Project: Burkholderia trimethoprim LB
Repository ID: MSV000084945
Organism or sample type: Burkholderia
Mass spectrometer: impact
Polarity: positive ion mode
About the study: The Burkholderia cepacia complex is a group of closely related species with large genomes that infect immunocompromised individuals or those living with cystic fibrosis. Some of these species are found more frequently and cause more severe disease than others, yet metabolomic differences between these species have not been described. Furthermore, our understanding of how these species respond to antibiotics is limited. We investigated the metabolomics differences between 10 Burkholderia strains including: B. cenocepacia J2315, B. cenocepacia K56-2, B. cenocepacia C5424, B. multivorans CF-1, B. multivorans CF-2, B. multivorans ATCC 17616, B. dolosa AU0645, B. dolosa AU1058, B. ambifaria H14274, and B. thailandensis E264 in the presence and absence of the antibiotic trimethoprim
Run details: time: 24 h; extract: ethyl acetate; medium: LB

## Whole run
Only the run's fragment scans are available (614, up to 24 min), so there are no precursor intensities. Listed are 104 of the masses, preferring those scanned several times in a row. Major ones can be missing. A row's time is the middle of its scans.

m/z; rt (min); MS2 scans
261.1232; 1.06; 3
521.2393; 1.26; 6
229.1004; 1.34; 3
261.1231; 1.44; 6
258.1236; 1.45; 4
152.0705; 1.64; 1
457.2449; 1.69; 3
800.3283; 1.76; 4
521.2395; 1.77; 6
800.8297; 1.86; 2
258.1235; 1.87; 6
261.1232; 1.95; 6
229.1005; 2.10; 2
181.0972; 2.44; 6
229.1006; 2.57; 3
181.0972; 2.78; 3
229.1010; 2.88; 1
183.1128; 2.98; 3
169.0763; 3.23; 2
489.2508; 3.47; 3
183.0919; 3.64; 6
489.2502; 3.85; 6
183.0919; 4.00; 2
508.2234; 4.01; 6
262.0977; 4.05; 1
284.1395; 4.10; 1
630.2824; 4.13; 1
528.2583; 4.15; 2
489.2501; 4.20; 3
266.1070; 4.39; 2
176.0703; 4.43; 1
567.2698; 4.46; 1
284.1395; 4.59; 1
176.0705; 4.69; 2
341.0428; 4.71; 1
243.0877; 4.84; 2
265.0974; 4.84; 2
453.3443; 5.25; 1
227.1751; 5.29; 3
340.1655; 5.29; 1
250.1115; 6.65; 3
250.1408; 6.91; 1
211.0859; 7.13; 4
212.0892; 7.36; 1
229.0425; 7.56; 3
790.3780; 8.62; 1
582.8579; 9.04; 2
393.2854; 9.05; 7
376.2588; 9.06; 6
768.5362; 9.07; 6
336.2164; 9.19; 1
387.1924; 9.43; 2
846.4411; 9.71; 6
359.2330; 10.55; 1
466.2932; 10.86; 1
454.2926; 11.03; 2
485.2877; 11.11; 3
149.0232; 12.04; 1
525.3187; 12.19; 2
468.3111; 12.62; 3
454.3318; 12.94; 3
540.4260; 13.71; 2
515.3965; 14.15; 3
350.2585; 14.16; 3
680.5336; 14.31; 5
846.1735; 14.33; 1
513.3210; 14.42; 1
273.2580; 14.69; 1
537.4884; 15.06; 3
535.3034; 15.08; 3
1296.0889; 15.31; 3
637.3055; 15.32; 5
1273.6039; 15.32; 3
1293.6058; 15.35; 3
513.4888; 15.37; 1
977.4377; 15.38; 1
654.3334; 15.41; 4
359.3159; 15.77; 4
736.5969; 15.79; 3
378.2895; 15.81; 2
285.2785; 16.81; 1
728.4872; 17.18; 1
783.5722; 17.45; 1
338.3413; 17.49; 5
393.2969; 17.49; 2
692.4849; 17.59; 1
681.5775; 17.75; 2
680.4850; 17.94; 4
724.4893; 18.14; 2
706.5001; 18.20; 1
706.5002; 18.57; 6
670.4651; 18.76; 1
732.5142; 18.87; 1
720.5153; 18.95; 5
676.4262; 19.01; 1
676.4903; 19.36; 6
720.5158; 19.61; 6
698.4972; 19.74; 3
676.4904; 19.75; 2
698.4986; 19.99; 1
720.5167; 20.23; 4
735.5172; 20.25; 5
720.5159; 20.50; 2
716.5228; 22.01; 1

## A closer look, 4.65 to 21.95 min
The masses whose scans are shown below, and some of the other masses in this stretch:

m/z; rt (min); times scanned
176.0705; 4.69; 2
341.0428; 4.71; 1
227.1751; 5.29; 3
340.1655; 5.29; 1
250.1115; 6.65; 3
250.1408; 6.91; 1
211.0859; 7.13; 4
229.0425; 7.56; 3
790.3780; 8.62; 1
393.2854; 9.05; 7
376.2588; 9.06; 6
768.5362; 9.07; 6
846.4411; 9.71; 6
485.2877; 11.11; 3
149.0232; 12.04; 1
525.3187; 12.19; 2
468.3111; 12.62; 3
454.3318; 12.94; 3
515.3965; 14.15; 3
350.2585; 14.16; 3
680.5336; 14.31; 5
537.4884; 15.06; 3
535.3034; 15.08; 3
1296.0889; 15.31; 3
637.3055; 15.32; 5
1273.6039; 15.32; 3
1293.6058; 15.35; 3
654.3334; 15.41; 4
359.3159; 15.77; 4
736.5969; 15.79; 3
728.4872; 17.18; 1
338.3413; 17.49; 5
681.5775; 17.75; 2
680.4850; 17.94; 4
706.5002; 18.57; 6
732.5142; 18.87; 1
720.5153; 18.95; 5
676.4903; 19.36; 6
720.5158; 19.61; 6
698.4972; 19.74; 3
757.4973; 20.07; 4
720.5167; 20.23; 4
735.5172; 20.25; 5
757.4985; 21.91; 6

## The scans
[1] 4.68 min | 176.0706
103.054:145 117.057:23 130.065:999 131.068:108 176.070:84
Likely Indole-3-acetic acid, O=C(O)Cc1c[nH]c2ccccc12 (C10H9NO2, [M+H]+). Estimated probability 0.71.
Fragment ions: 176.070 C10H10NO2+ precursor; 130.065 C9H8N+ indolylmethyl (quinolinium); 103.054 C8H7+ loss of C2H3NO2
Structure candidates for C10H9NO2 [M+H]+, most likely first: Indole-3-acetic acid, O=C(O)Cc1c[nH]c2ccccc12 71%; something else 29%

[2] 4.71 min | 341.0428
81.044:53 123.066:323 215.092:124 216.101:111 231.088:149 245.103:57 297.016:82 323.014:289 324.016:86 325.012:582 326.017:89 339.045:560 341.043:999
Fragments with one fitting formula: 123.066 C5H7N4+, 81.044 C4H5N2+. Formula: undetermined. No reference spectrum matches.

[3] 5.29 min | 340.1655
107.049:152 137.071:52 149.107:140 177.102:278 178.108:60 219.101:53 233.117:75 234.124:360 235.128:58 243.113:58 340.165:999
Ion C19H22N3O3+, likely [M+H]+ of C19H21N3O3; structure open. A better scan would help confirm this. Estimated probability 0.73.
Fragment ions: 340.165 C19H22N3O3+ precursor; 243.113 C14H15N2O2+ loss of C5H7NO; 234.124 C12H16N3O2+; 233.117 C14H17O3+; 219.101 C13H15O3+; 177.102 C10H13N2O+; 149.107 C9H13N2+; 137.071 C7H9N2O+; 107.049 C7H7O+

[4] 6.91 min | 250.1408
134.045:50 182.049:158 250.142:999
Ion formula C12H21NNaO3+; adduct and structure open. This ion alone may not settle the call.

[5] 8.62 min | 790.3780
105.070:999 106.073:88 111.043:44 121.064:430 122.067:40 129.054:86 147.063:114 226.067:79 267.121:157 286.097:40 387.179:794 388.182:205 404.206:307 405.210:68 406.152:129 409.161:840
Best ion formula, uncertain: C44H56NO12+. This ion alone may not settle the call. Estimated probability 0.60.
Fragment ions: 404.206 C22H30NO6+; 387.179 C22H27O6+; 267.121 C14H19O5+; 129.054 C6H9O3+; 121.064 C8H9O+; 111.043 C6H7O2+; 105.070 C8H9+

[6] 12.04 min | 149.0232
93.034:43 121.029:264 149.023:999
Ion formula C8H5O3+; adduct and structure open. Estimated probability 1.00.
Fragment ions: 149.023 C8H5O3+ precursor; 121.029 C7H5O2+ loss of CO; 93.034 C6H5O+ loss of C2O2

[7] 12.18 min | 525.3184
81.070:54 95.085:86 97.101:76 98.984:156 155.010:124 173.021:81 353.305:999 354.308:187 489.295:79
Ion C25H50O9P+, likely [M+H]+ of C25H49O9P; structure open. Estimated probability 0.98. Class: Glycerophospholipids.
Fragment ions: 489.295 C25H46O7P+ loss of 2 H2O; 353.305 C22H41O3+; 173.021 C3H10O6P+; 155.010 C3H8O5P+; 98.984 H4O4P+; 97.101 C7H13+; 95.085 C7H11+; 81.070 C6H9+

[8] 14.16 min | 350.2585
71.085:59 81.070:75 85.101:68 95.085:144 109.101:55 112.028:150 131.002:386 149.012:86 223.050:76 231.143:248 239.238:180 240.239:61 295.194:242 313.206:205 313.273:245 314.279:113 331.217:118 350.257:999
Fragments with one fitting formula: 109.101 C8H13+, 95.085 C7H11+, 85.101 C6H13+, 81.070 C6H9+, 71.085 C5H11+. Formula: undetermined. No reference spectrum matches.

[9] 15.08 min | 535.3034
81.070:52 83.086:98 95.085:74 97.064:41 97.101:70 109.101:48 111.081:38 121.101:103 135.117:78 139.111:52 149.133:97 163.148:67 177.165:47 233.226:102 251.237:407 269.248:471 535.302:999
Fragments with one fitting formula: 163.148 C12H19+, 149.133 C11H17+, 135.117 C10H15+, 121.101 C9H13+, 111.081 C7H11O+, 109.101 C8H13+, 97.101 C7H13+, 95.085 C7H11+, 83.086 C6H11+, 81.070 C6H9+. Candidate ion formulas, none certain: C33H43O6+ 0.21. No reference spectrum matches.

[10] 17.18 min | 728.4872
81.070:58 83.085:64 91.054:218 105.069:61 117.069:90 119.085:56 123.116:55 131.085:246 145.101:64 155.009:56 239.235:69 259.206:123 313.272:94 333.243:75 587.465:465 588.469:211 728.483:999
Best ion formula, uncertain: C39H71NO9P+. Estimated probability 0.83.
Fragment ions: 728.483 C39H71NO9P+ precursor; 587.465 C37H63O5+; 333.243 C21H33O3+; 313.272 C19H37O3+; 259.206 C18H27O+; 239.235 C16H31O+; 145.101 C11H13+; 131.085 C10H11+; 119.085 C9H11+; 117.069 C9H9+; 105.069 C8H9+; 91.054 C7H7+; 83.085 C6H11+; 81.070 C6H9+

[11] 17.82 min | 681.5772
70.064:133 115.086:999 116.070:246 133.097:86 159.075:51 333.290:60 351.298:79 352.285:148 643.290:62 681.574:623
Tentatively CCCCCCCCCCCCCC(CC(=O)NC(CCCN)C(=O)O)OC(=O)CC(O)CCCCCCCC1CC1CCCCCC or a related isomer (C40H76N2O6, [M+H]+). Estimated probability 0.53.
Fragment ions: 681.574 C40H77N2O6+ precursor; 352.285 C21H38NO3+; 333.290 C21H37N2O+; 159.075 C6H11N2O3+; 133.097 C5H13N2O2+; 116.070 C5H10NO2+; 115.086 C5H11N2O+; 70.064 C4H8N+

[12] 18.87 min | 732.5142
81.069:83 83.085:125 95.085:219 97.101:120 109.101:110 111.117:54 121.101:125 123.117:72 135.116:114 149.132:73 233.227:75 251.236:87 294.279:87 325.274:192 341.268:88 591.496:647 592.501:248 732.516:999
Ion C39H75NO9P+, likely [M+H]+ of C39H74NO9P; structure open. Estimated probability 0.93.
Fragment ions: 732.516 C39H75NO9P+ precursor; 591.496 C37H67O5+; 341.268 C20H37O4+; 325.274 C20H37O3+; 294.279 C19H36NO+; 251.236 C17H31O+; 233.227 C17H29+; 149.132 C11H17+; 135.116 C10H15+; 123.117 C9H15+; 121.101 C9H13+; 111.117 C8H15+; 109.101 C8H13+; 97.101 C7H13+; 95.085 C7H11+; 83.085 C6H11+; 81.069 C6H9+

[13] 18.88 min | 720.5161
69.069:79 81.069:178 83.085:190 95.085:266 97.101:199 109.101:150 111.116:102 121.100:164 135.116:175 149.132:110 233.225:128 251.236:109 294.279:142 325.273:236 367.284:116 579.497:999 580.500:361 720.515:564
A weak lead: PE 33:1;O, C38H74NO9P, [M+H]+. Estimated probability 0.88.
Fragment ions: 720.515 C38H75NO9P+ precursor; 579.497 C36H67O5+; 367.284 C22H39O4+; 325.273 C20H37O3+; 294.279 C19H36NO+; 251.236 C17H31O+; 233.225 C17H29+; 149.132 C11H17+; 135.116 C10H15+; 121.100 C9H13+; 111.116 C8H15+; 109.101 C8H13+; 97.101 C7H13+; 95.085 C7H11+; 83.085 C6H11+; 81.069 C6H9+; 69.069 C5H9+

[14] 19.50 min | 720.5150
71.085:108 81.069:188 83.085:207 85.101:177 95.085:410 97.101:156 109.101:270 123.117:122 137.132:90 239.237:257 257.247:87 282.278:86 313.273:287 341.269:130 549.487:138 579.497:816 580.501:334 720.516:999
Best ion formula, uncertain: C38H75NO9P+. Estimated probability 0.57.
Fragment ions: 720.516 C38H75NO9P+ precursor; 579.497 C36H67O5+; 549.487 C35H65O4+; 341.269 C20H37O4+; 313.273 C19H37O3+; 282.278 C18H36NO+; 257.247 C16H33O2+; 239.237 C16H31O+; 137.132 C10H17+; 123.117 C9H15+; 109.101 C8H13+; 97.101 C7H13+; 95.085 C7H11+; 85.101 C6H13+; 83.085 C6H11+; 81.069 C6H9+; 71.085 C5H11+

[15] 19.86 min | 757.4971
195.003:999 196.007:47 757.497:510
Ion C39H75NaO10P+, likely [M+Na]+ of C39H75O10P; structure open. A better scan would help confirm this. Estimated probability 0.85.
Fragment ions: 757.497 C39H75NaO10P+ precursor; 195.003 C3H9NaO6P+

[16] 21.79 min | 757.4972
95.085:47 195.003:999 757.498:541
Ion C39H75NaO10P+, likely [M+Na]+ of C39H75O10P; structure open. Estimated probability 0.90. Class: Glycerophospholipids.
Fragment ions: 757.498 C39H75NaO10P+ precursor; 195.003 C3H9NaO6P+; 95.085 C7H11+

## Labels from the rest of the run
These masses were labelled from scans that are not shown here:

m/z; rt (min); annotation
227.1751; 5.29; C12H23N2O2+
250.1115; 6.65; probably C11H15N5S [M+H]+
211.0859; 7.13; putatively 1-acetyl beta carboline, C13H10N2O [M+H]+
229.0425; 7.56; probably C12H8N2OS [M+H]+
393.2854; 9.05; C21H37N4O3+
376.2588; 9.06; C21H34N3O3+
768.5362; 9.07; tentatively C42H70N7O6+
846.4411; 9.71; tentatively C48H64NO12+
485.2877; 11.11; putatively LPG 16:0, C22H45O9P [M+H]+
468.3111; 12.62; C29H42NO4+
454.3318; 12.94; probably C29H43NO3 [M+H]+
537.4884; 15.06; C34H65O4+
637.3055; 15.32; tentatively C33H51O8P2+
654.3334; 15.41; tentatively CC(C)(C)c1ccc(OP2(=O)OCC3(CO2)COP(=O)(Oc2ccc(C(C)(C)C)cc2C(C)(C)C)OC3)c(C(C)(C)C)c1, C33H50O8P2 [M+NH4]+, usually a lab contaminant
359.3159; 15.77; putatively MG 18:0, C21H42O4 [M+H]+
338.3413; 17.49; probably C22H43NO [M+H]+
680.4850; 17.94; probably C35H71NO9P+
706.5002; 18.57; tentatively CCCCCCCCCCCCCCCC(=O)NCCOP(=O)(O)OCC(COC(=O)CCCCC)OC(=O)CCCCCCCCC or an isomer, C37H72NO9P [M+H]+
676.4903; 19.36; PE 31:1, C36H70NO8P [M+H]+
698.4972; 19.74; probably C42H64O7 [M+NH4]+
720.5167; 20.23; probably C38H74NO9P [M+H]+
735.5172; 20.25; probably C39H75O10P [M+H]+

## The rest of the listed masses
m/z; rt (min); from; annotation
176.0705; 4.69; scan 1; likely Indole-3-acetic acid, C10H9NO2 [M+H]+
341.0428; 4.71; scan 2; unknown
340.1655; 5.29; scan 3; probably C19H21N3O3 [M+H]+
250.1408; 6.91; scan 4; probably C12H21NNaO3+
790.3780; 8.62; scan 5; tentatively C44H56NO12+
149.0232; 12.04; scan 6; C8H5O3+
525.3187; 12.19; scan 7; probably C25H49O9P [M+H]+
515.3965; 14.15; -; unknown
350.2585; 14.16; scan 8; unknown
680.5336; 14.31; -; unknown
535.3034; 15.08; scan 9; unknown
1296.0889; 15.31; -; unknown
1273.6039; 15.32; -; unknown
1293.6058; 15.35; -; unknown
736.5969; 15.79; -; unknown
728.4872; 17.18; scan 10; tentatively C39H71NO9P+
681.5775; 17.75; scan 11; tentatively CCCCCCCCCCCCCC(CC(=O)NC(CCCN)C(=O)O)OC(=O)CC(O)CCCCCCCC1CC1CCCCCC or an isomer, C40H76N2O6 [M+H]+
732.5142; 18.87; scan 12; probably C39H74NO9P [M+H]+
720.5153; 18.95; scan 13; tentatively PE 33:1;O, C38H74NO9P [M+H]+
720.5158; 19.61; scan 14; tentatively C38H75NO9P+
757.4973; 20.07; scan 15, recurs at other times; probably C39H75O10P [M+Na]+ (perhaps background, or a peak's tail)
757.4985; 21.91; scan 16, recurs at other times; probably C39H75O10P [M+Na]+ (perhaps background, or a peak's tail)